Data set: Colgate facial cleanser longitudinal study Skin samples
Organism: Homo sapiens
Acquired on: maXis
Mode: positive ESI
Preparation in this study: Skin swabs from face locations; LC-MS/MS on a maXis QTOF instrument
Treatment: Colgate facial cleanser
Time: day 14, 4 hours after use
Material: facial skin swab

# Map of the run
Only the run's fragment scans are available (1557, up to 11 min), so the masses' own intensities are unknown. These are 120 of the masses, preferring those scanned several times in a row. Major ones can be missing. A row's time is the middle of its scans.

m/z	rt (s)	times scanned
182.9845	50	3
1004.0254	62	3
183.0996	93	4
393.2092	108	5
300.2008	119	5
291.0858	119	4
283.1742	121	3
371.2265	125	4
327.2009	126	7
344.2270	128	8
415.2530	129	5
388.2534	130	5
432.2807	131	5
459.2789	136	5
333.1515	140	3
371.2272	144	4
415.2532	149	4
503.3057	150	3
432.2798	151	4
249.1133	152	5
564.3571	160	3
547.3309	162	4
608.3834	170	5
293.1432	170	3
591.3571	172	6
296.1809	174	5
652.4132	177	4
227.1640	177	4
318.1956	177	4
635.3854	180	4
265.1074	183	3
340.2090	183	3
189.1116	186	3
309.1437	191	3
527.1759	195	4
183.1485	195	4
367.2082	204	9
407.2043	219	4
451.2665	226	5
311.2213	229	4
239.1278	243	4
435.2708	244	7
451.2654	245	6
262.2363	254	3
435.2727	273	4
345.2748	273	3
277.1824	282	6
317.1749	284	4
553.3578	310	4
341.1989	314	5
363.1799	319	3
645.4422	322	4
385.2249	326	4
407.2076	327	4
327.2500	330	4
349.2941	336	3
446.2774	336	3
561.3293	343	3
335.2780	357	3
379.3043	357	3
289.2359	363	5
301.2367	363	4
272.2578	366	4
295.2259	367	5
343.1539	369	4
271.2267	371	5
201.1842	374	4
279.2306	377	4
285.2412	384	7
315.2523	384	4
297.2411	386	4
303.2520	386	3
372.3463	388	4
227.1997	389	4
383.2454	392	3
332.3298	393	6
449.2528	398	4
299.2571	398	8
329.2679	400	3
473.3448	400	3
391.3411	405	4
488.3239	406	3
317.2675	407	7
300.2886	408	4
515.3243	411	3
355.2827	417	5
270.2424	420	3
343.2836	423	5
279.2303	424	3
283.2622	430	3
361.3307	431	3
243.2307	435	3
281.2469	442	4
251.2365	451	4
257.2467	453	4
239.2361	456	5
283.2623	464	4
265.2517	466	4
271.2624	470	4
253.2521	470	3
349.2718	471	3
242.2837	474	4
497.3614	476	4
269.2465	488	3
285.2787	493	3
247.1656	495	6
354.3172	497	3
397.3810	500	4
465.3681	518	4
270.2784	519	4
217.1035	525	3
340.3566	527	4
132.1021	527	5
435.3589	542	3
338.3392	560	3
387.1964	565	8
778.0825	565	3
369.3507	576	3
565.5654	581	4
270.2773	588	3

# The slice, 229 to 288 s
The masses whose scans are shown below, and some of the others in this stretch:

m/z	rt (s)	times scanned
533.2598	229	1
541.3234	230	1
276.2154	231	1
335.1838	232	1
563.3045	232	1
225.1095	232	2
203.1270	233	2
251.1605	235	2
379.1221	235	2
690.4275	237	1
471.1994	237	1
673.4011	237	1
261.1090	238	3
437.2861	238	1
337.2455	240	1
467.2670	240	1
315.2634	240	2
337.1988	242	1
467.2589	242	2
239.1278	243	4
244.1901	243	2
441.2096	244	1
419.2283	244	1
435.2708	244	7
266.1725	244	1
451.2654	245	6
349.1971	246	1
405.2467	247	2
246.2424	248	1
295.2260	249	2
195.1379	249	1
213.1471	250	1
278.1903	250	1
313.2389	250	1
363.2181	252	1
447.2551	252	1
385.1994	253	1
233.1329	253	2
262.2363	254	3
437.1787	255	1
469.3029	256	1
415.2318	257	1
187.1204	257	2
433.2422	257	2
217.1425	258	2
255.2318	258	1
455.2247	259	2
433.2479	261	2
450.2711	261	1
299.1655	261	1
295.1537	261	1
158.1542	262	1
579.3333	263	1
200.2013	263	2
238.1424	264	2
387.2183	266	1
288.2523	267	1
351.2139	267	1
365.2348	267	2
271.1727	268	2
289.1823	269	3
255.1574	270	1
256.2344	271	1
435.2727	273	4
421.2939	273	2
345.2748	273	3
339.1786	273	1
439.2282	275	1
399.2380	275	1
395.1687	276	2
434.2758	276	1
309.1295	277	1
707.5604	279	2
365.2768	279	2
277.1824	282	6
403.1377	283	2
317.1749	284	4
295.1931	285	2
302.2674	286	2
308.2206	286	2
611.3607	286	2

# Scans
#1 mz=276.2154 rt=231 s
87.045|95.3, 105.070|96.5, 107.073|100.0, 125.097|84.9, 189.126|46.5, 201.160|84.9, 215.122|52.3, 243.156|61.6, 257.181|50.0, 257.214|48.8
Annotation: Ranked ion formulas (unconfirmed): C14H30NO4+ 0.26. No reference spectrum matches.

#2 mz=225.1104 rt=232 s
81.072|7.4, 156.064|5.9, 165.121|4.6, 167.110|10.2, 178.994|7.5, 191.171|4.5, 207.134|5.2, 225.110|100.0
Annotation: Best ion formula, uncertain: C10H18NaO4+. A better scan would help confirm this.

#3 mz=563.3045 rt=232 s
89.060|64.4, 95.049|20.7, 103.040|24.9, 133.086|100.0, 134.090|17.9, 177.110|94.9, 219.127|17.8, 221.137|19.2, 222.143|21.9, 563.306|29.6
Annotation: Best ion formula, uncertain: C27H47O12+. A better scan would help confirm this. Confidence 0.75.
Peaks:
  89.060: C4H9O2+
  95.049: C6H7O+
  103.040: C4H7O3+
  133.086: C6H13O3+
  177.110: C8H17O4+
  221.137: C10H21O5+
  563.306: C27H47O12+ precursor

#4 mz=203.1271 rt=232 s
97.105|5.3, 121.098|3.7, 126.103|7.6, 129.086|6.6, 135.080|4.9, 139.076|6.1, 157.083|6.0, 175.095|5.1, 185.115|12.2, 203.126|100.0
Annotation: Likely formula C10H18O4 ([M+H]+, ion C10H19O4+).

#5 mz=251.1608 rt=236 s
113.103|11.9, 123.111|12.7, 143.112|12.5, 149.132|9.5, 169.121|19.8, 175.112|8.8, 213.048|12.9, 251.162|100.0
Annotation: Best ion formula, uncertain: C13H24NaO3+. A better scan would help confirm this.

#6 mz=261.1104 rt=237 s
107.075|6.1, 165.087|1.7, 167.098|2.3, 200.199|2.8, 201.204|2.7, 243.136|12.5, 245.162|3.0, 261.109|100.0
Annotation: Best ion formula, uncertain: C15H17O4+. A better scan would help confirm this.

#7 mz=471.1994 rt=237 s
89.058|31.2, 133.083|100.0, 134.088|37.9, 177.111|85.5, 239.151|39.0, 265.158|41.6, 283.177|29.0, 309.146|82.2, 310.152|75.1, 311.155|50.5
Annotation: Best ion formula, uncertain: C26H31O8+. A better scan would help confirm this. Some main peaks are unassigned, so the spectrum may be mixed.

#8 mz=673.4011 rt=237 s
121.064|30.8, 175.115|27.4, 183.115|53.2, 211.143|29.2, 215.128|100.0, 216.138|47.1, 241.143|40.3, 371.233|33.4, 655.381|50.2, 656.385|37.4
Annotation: Formula: undetermined. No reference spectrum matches.

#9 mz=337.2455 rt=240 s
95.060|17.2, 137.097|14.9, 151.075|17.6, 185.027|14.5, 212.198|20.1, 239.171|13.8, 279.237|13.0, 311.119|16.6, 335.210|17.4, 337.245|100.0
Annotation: Best ion formula, uncertain: C17H34N2NaO3+. A better scan would help confirm this.

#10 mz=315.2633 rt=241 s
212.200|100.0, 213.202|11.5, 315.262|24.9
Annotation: [M+H]+ of C17H34N2O3; best candidate, uncertain: 2-[3-(decanoylamino)propyl-dimethylazaniumyl]acetate, CCCCCCCCCC(=O)NCCC[N+](C)(C)CC(=O)[O-]. Confidence 0.54.
Candidates for C17H34N2O3 [M+H]+, with the chance of each:
  0.54 2-[3-(decanoylamino)propyl-dimethylazaniumyl]acetate, CCCCCCCCCC(=O)NCCC[N+](C)(C)CC(=O)[O-]
  0.46 not listed
Peaks:
  212.200: C13H26NO+
  315.262: C17H35N2O3+ precursor

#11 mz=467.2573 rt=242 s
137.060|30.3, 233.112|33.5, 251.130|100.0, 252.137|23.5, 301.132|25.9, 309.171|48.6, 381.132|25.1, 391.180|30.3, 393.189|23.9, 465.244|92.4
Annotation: Ranked ion formulas (unconfirmed): C24H39N2O5S+ 0.13. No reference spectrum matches.

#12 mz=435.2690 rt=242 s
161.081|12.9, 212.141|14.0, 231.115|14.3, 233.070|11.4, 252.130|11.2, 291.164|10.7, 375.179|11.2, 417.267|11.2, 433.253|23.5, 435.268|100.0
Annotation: Formula: undetermined. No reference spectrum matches.

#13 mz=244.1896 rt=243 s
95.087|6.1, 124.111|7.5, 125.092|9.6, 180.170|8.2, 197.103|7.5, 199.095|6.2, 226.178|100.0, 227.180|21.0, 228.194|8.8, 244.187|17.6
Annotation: [M+H]+ of C13H25NO3; a weak lead is N-Undecanoylglycine, CCCCCCCCCCC(=O)NCC(=O)O or something close to it. A better scan would help confirm this. Confidence 0.52.
Peaks:
  124.111: C8H14N+
  226.178: C13H24NO2+
  244.187: C13H26NO3+ precursor

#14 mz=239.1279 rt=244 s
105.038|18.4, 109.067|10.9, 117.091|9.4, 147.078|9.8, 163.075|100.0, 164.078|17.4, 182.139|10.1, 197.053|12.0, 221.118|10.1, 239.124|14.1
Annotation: Likely formula C13H18O4 ([M+H]+, ion C13H19O4+). A better scan would help confirm this. Confidence 0.93.
Candidates for C13H18O4 [M+H]+, with the chance of each:
  0.17 1-(2-hydroxypropoxy)propan-2-yl benzoate, CC(O)COCC(C)OC(=O)c1ccccc1
  0.08 1-(1-hydroxypropan-2-yloxy)propan-2-yl benzoate, CC(CO)OCC(C)OC(=O)c1ccccc1
  0.08 2-(2-hydroxypropoxy)propyl benzoate, CC(O)COC(C)COC(=O)c1ccccc1
  0.05 3-(3-hydroxypropoxy)propyl benzoate, O=C(OCCCOCCCO)c1ccccc1
  0.04 2-(1-hydroxypropan-2-yloxy)propyl benzoate, CC(CO)OC(C)COC(=O)c1ccccc1
  0.58 not listed
Peaks:
  117.091: C6H13O2+
  163.075: C10H11O2+
  221.118: C13H17O3+

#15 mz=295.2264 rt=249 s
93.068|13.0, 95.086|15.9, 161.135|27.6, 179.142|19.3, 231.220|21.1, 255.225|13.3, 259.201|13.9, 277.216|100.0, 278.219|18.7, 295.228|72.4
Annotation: The ion is C18H31O3+.

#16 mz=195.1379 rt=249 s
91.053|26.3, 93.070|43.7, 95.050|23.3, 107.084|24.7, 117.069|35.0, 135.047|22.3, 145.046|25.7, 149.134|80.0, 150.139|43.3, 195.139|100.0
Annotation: Likely formula C12H18O2 ([M+H]+, ion C12H19O2+). Confidence 0.78.
Candidates for C12H18O2 [M+H]+, with the chance of each:
  0.17 3-butyl-4,5,6,7-tetrahydro-3H-2-benzofuran-1-one, CCCCC1OC(=O)C2=C1CCCC2
  0.17 3-butyl-3a,4,7,7a-tetrahydro-3H-2-benzofuran-1-one, CCCCC1OC(=O)C2CC=CCC12
  0.16 Cnidilide, CCCCC1OC(=O)C2C=CCCC12
  0.09 3-butyl-5,6,7,7a-tetrahydro-3H-2-benzofuran-1-one, CCCCC1OC(=O)C2CCCC=C12
  0.41 not listed
Peaks:
  91.053: C7H7+
  93.070: C7H9+
  95.050: C6H7O+
  107.084: C8H11+
  117.069: C9H9+
  195.139: C12H19O2+ precursor

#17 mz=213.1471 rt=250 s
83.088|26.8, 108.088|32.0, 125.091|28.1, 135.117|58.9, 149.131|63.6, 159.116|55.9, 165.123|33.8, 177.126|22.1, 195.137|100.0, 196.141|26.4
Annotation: Likely formula C12H20O3 ([M+H]+, ion C12H21O3+). A better scan would help confirm this. Confidence 0.77.
Candidates, with the chance of each:
  0.15 Dodecanedioic acid, O=C(O)CCCCCCCCCCC(=O)O as [M+H-H2O]+
  0.05 oxacyclotridecane-2,9-dione, O=C1CCCCCCC(=O)OCCCC1 as [M+H]+
  0.80 not listed
Peaks:
  135.117: C10H15+
  149.131: C11H17+
  159.116: C12H15+
  177.126: C12H17O+
  195.137: C12H19O2+

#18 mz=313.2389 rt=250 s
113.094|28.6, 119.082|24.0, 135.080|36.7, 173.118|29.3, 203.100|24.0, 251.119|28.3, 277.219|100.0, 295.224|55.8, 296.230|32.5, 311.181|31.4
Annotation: The ion is C18H33O4+. A better scan would help confirm this. Some main peaks are unassigned, so the spectrum may be mixed.

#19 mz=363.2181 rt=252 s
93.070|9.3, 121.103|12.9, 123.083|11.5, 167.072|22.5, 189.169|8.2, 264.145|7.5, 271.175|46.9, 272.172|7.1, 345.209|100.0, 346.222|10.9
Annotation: Best ion formula, uncertain: C21H31O5+. A better scan would help confirm this.

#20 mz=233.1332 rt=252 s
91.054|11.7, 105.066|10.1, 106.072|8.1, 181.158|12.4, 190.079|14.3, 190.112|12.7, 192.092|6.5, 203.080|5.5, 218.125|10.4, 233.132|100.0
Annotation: Best ion formula, uncertain: C18H17+. A better scan would help confirm this.

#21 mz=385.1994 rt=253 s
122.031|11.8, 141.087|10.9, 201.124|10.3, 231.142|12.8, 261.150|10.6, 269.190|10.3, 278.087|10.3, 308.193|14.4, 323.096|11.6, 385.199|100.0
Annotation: Best ion formula, uncertain: C21H30NaO5+. This ion alone may not settle the call.

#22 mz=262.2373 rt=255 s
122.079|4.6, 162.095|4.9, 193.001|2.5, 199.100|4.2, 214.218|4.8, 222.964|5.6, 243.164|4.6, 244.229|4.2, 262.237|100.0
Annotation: Best ion formula, uncertain: C14H32NO3+.

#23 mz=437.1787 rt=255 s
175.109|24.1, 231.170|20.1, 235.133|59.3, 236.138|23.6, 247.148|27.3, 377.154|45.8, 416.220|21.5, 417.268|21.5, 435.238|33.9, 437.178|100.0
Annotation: Best ion formula, uncertain: C20H30NaO9+. A better scan would help confirm this. Confidence 0.70.
Peaks:
  175.109: C10H16NaO+
  231.170: C14H24NaO+
  235.133: C14H19O3+
  247.148: C19H19+
  377.154: C18H26NaO7+
  437.178: C20H30NaO9+ precursor

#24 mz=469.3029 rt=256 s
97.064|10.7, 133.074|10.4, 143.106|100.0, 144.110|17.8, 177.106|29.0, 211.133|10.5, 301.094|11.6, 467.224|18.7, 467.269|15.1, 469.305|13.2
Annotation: Best ion formula, uncertain: C22H45O10+. A better scan would help confirm this.

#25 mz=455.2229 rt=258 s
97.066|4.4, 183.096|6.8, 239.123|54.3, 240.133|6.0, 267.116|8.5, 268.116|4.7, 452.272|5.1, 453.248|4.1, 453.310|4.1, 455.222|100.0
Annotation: Best ion formula, uncertain: C21H36NaO9+. This ion alone may not settle the call.

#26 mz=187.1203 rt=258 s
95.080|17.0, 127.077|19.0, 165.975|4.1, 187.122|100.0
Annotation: Best ion formula, uncertain: C10H16N2Na+. This ion alone may not settle the call.

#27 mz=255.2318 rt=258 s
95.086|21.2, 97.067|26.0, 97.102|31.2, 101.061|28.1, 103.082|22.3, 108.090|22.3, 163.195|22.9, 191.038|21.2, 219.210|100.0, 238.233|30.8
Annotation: Likely formula C16H30O2 ([M+H]+, ion C16H31O2+). Some main peaks are unassigned, so the spectrum may be mixed.

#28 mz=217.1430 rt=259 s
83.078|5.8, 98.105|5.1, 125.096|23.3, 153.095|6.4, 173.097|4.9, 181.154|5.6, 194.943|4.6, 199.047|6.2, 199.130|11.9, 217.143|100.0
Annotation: Likely formula C11H20O4 ([M+H]+, ion C11H21O4+).

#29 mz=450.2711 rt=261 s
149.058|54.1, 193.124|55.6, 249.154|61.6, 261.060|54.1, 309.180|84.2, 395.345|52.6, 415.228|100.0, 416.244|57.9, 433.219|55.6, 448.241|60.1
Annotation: The ion is C21H40NO9+. A better scan would help confirm this.

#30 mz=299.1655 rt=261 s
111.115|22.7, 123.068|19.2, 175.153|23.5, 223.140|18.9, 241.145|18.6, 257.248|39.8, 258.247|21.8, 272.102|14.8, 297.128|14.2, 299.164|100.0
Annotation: Best ion formula, uncertain: C19H23O3+. A better scan would help confirm this. Some main peaks are unassigned, so the spectrum may be mixed.

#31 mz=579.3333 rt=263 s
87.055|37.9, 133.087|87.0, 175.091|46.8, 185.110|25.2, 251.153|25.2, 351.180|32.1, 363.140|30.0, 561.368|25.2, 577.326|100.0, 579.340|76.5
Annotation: By mass alone: 87.055 C3H7N2O+. Formula: undetermined. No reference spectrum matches.

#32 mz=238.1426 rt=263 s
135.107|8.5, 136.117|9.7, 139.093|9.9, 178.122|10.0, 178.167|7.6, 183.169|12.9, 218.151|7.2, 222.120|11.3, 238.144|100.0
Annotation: The ion is C13H20NO3+. A better scan would help confirm this.

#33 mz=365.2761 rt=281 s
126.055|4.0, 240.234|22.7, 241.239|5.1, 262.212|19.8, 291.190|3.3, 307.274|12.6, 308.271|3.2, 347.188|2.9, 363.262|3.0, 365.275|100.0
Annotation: The ion is C19H38N2NaO3+.

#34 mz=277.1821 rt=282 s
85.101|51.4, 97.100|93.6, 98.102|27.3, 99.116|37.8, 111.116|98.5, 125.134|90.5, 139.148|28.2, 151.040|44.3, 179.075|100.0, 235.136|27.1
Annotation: Best ion formula, uncertain: C14H29O3S+. A better scan would help confirm this.

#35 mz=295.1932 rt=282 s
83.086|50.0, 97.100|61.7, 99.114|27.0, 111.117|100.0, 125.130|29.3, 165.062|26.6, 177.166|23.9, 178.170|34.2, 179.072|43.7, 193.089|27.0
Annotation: Best ion formula, uncertain: C14H31O4S+. Confidence 0.87.
Candidates for C14H30O4S [M+H]+, with the chance of each:
  0.24 sodium-tetradecyl-sulfate, CCCCC(CC)CCC(CC(C)C)OS(=O)(=O)O
  0.05 3-hydroxytetradecane-4-sulfonic acid, CCCCCCCCCCC(C(O)CC)S(=O)(=O)O
  0.04 6-hydroxytetradecane-4-sulfonic acid, CCCCCCCCC(O)CC(CCC)S(=O)(=O)O
  0.04 5-hydroxytetradecane-4-sulfonic acid, CCCCCCCCCC(O)C(CCC)S(=O)(=O)O
  0.04 6-hydroxytetradecane-2-sulfonic acid, CCCCCCCCC(O)CCCC(C)S(=O)(=O)O
  0.59 not listed
Peaks:
  83.086: C6H11+
  97.100: C7H13+
  111.117: C8H15+
  179.072: C7H15O3S+
  193.089: C8H17O3S+

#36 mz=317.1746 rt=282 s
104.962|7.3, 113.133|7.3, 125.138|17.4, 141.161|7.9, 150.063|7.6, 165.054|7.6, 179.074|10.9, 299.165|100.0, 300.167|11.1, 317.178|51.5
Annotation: Best ion formula, uncertain: C14H30NaO4S+. This ion alone may not settle the call. Confidence 0.85.
Peaks:
  104.962: H2NaO3S+
  113.133: C8H17+
  179.074: C7H15O3S+
  299.165: C14H28NaO3S+
  317.178: C14H30NaO4S+ precursor

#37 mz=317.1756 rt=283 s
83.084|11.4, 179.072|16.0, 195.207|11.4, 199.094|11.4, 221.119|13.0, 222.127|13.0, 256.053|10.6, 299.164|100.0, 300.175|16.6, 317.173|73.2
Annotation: Best ion formula, uncertain: C19H25O4+. A better scan would help confirm this. Confidence 0.79.
Peaks:
  83.084: C6H11+
  199.094: C10H15O4+
  299.164: C19H23O3+
  317.173: C19H25O4+ precursor

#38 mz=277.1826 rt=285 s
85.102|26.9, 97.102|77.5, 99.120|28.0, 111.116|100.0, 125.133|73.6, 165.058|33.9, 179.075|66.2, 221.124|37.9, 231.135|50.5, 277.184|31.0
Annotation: Likely formula C14H28O3S ([M+H]+, ion C14H29O3S+). A better scan would help confirm this. Confidence 0.72.
Candidates, with the chance of each:
  0.15 sodium-tetradecyl-sulfate, CCCCC(CC)CCC(CC(C)C)OS(=O)(=O)O as [M+H-H2O]+
  0.05 4,4-bis(2-methylpropyl)cyclohexane-1-sulfonic acid, CC(C)CC1(CC(C)C)CCC(S(=O)(=O)O)CC1 as [M+H]+
  0.80 not listed
Peaks:
  97.102: C7H13+
  111.116: C8H15+
  125.133: C9H17+
  165.058: C6H13O3S+
  277.184: C14H29O3S+ precursor

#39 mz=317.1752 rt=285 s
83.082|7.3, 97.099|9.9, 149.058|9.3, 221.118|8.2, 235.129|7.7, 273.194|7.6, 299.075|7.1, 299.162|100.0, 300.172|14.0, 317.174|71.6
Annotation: Best ion formula, uncertain: C19H25O4+. A better scan would help confirm this. Confidence 0.88.
Peaks:
  149.058: C9H9O2+
  221.118: C13H17O3+
  299.162: C19H23O3+
  317.174: C19H25O4+ precursor

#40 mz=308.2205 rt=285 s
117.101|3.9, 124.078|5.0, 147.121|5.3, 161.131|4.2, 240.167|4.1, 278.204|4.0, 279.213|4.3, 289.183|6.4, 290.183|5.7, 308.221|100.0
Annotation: Best ion formula, uncertain: C18H30NO3+. A better scan would help confirm this.

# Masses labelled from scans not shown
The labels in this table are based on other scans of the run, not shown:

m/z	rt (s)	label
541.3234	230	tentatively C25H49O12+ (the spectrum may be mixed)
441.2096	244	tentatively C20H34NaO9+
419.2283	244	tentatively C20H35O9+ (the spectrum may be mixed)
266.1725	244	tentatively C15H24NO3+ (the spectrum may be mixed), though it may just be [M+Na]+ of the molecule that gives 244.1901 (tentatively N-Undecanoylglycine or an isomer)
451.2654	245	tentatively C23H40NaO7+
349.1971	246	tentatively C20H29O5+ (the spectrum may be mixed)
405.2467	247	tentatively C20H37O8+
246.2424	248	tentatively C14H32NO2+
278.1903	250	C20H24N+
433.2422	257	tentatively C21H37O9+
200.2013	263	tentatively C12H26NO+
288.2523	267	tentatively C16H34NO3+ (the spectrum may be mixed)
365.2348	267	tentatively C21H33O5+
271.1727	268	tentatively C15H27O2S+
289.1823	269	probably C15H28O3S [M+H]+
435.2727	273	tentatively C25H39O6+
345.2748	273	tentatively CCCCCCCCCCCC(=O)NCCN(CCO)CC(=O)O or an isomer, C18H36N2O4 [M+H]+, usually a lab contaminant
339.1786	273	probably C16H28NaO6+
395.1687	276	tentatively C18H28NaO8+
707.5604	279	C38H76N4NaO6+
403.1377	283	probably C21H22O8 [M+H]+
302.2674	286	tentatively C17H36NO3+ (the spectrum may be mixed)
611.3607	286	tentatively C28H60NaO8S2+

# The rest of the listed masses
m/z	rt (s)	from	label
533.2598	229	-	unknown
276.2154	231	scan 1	unknown
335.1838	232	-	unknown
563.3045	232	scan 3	tentatively C27H47O12+
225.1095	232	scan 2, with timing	probably [M+Na]+ of the molecule that gives 203.1270 (C10H18O4)
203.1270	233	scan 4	probably C10H18O4 [M+H]+
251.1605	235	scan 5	tentatively C13H24NaO3+
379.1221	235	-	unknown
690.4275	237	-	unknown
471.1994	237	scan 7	tentatively C26H31O8+ (the spectrum may be mixed)
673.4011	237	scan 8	unknown
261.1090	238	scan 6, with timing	tentatively C15H17O4+, though it may just be [M+Na]+ of the molecule that gives 239.1278 (C13H18O4)
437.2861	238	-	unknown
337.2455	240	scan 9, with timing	probably [M+Na]+ of the molecule that gives 315.2634 (C17H34N2O3), usually a lab contaminant
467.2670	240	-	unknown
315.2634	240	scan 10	tentatively 2-[3-(decanoylamino)propyl-dimethylazaniumyl]acetate, C17H34N2O3 [M+H]+, usually a lab contaminant
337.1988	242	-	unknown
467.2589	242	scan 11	unknown
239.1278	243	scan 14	probably C13H18O4 [M+H]+
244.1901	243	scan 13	tentatively N-Undecanoylglycine or an isomer, C13H25NO3 [M+H]+
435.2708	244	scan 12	unknown
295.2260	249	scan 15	probably C18H31O3+
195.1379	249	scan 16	probably C12H18O2 [M+H]+
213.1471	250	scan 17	probably C12H20O3 [M+H]+
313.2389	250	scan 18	probably C18H33O4+ (the spectrum may be mixed)
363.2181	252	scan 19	tentatively C21H31O5+
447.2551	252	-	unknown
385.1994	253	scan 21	tentatively C21H30NaO5+
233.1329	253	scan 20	tentatively C18H17+
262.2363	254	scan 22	tentatively C14H32NO3+
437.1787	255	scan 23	tentatively C20H30NaO9+
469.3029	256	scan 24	tentatively C22H45O10+
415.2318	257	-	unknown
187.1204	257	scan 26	tentatively C10H16N2Na+
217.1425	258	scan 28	probably C11H20O4 [M+H]+
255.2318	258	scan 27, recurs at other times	probably C16H30O2 [M+H]+ (the spectrum may be mixed) (perhaps background, or a peak's tail)
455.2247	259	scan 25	tentatively C21H36NaO9+
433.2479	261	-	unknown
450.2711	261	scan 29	probably C21H40NO9+
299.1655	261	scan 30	tentatively C19H23O3+ (the spectrum may be mixed)
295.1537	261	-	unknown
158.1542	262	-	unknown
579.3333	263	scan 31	unknown
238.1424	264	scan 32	probably C13H20NO3+
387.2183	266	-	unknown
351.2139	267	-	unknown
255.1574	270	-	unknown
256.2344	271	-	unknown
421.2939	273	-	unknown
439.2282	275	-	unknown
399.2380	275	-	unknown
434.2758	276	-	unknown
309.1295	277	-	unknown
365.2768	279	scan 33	probably C19H38N2NaO3+
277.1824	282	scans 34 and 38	probably C14H28O3S [M+H]+
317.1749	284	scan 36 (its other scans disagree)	tentatively C14H30NaO4S+
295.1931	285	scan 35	tentatively C14H31O4S+
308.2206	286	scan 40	tentatively C18H30NO3+

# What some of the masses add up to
- At 233 s, 2 masses probably come from one molecule, C10H18O4: 203.1270 [M+H]+ and 225.1095 [M+Na]+.
- At 240 s, 2 masses probably come from one molecule, tentatively 2-[3-(decanoylamino)propyl-dimethylazaniumyl]acetate (C17H34N2O3), usually a lab contaminant: 315.2634 [M+H]+ and 337.2455 [M+Na]+.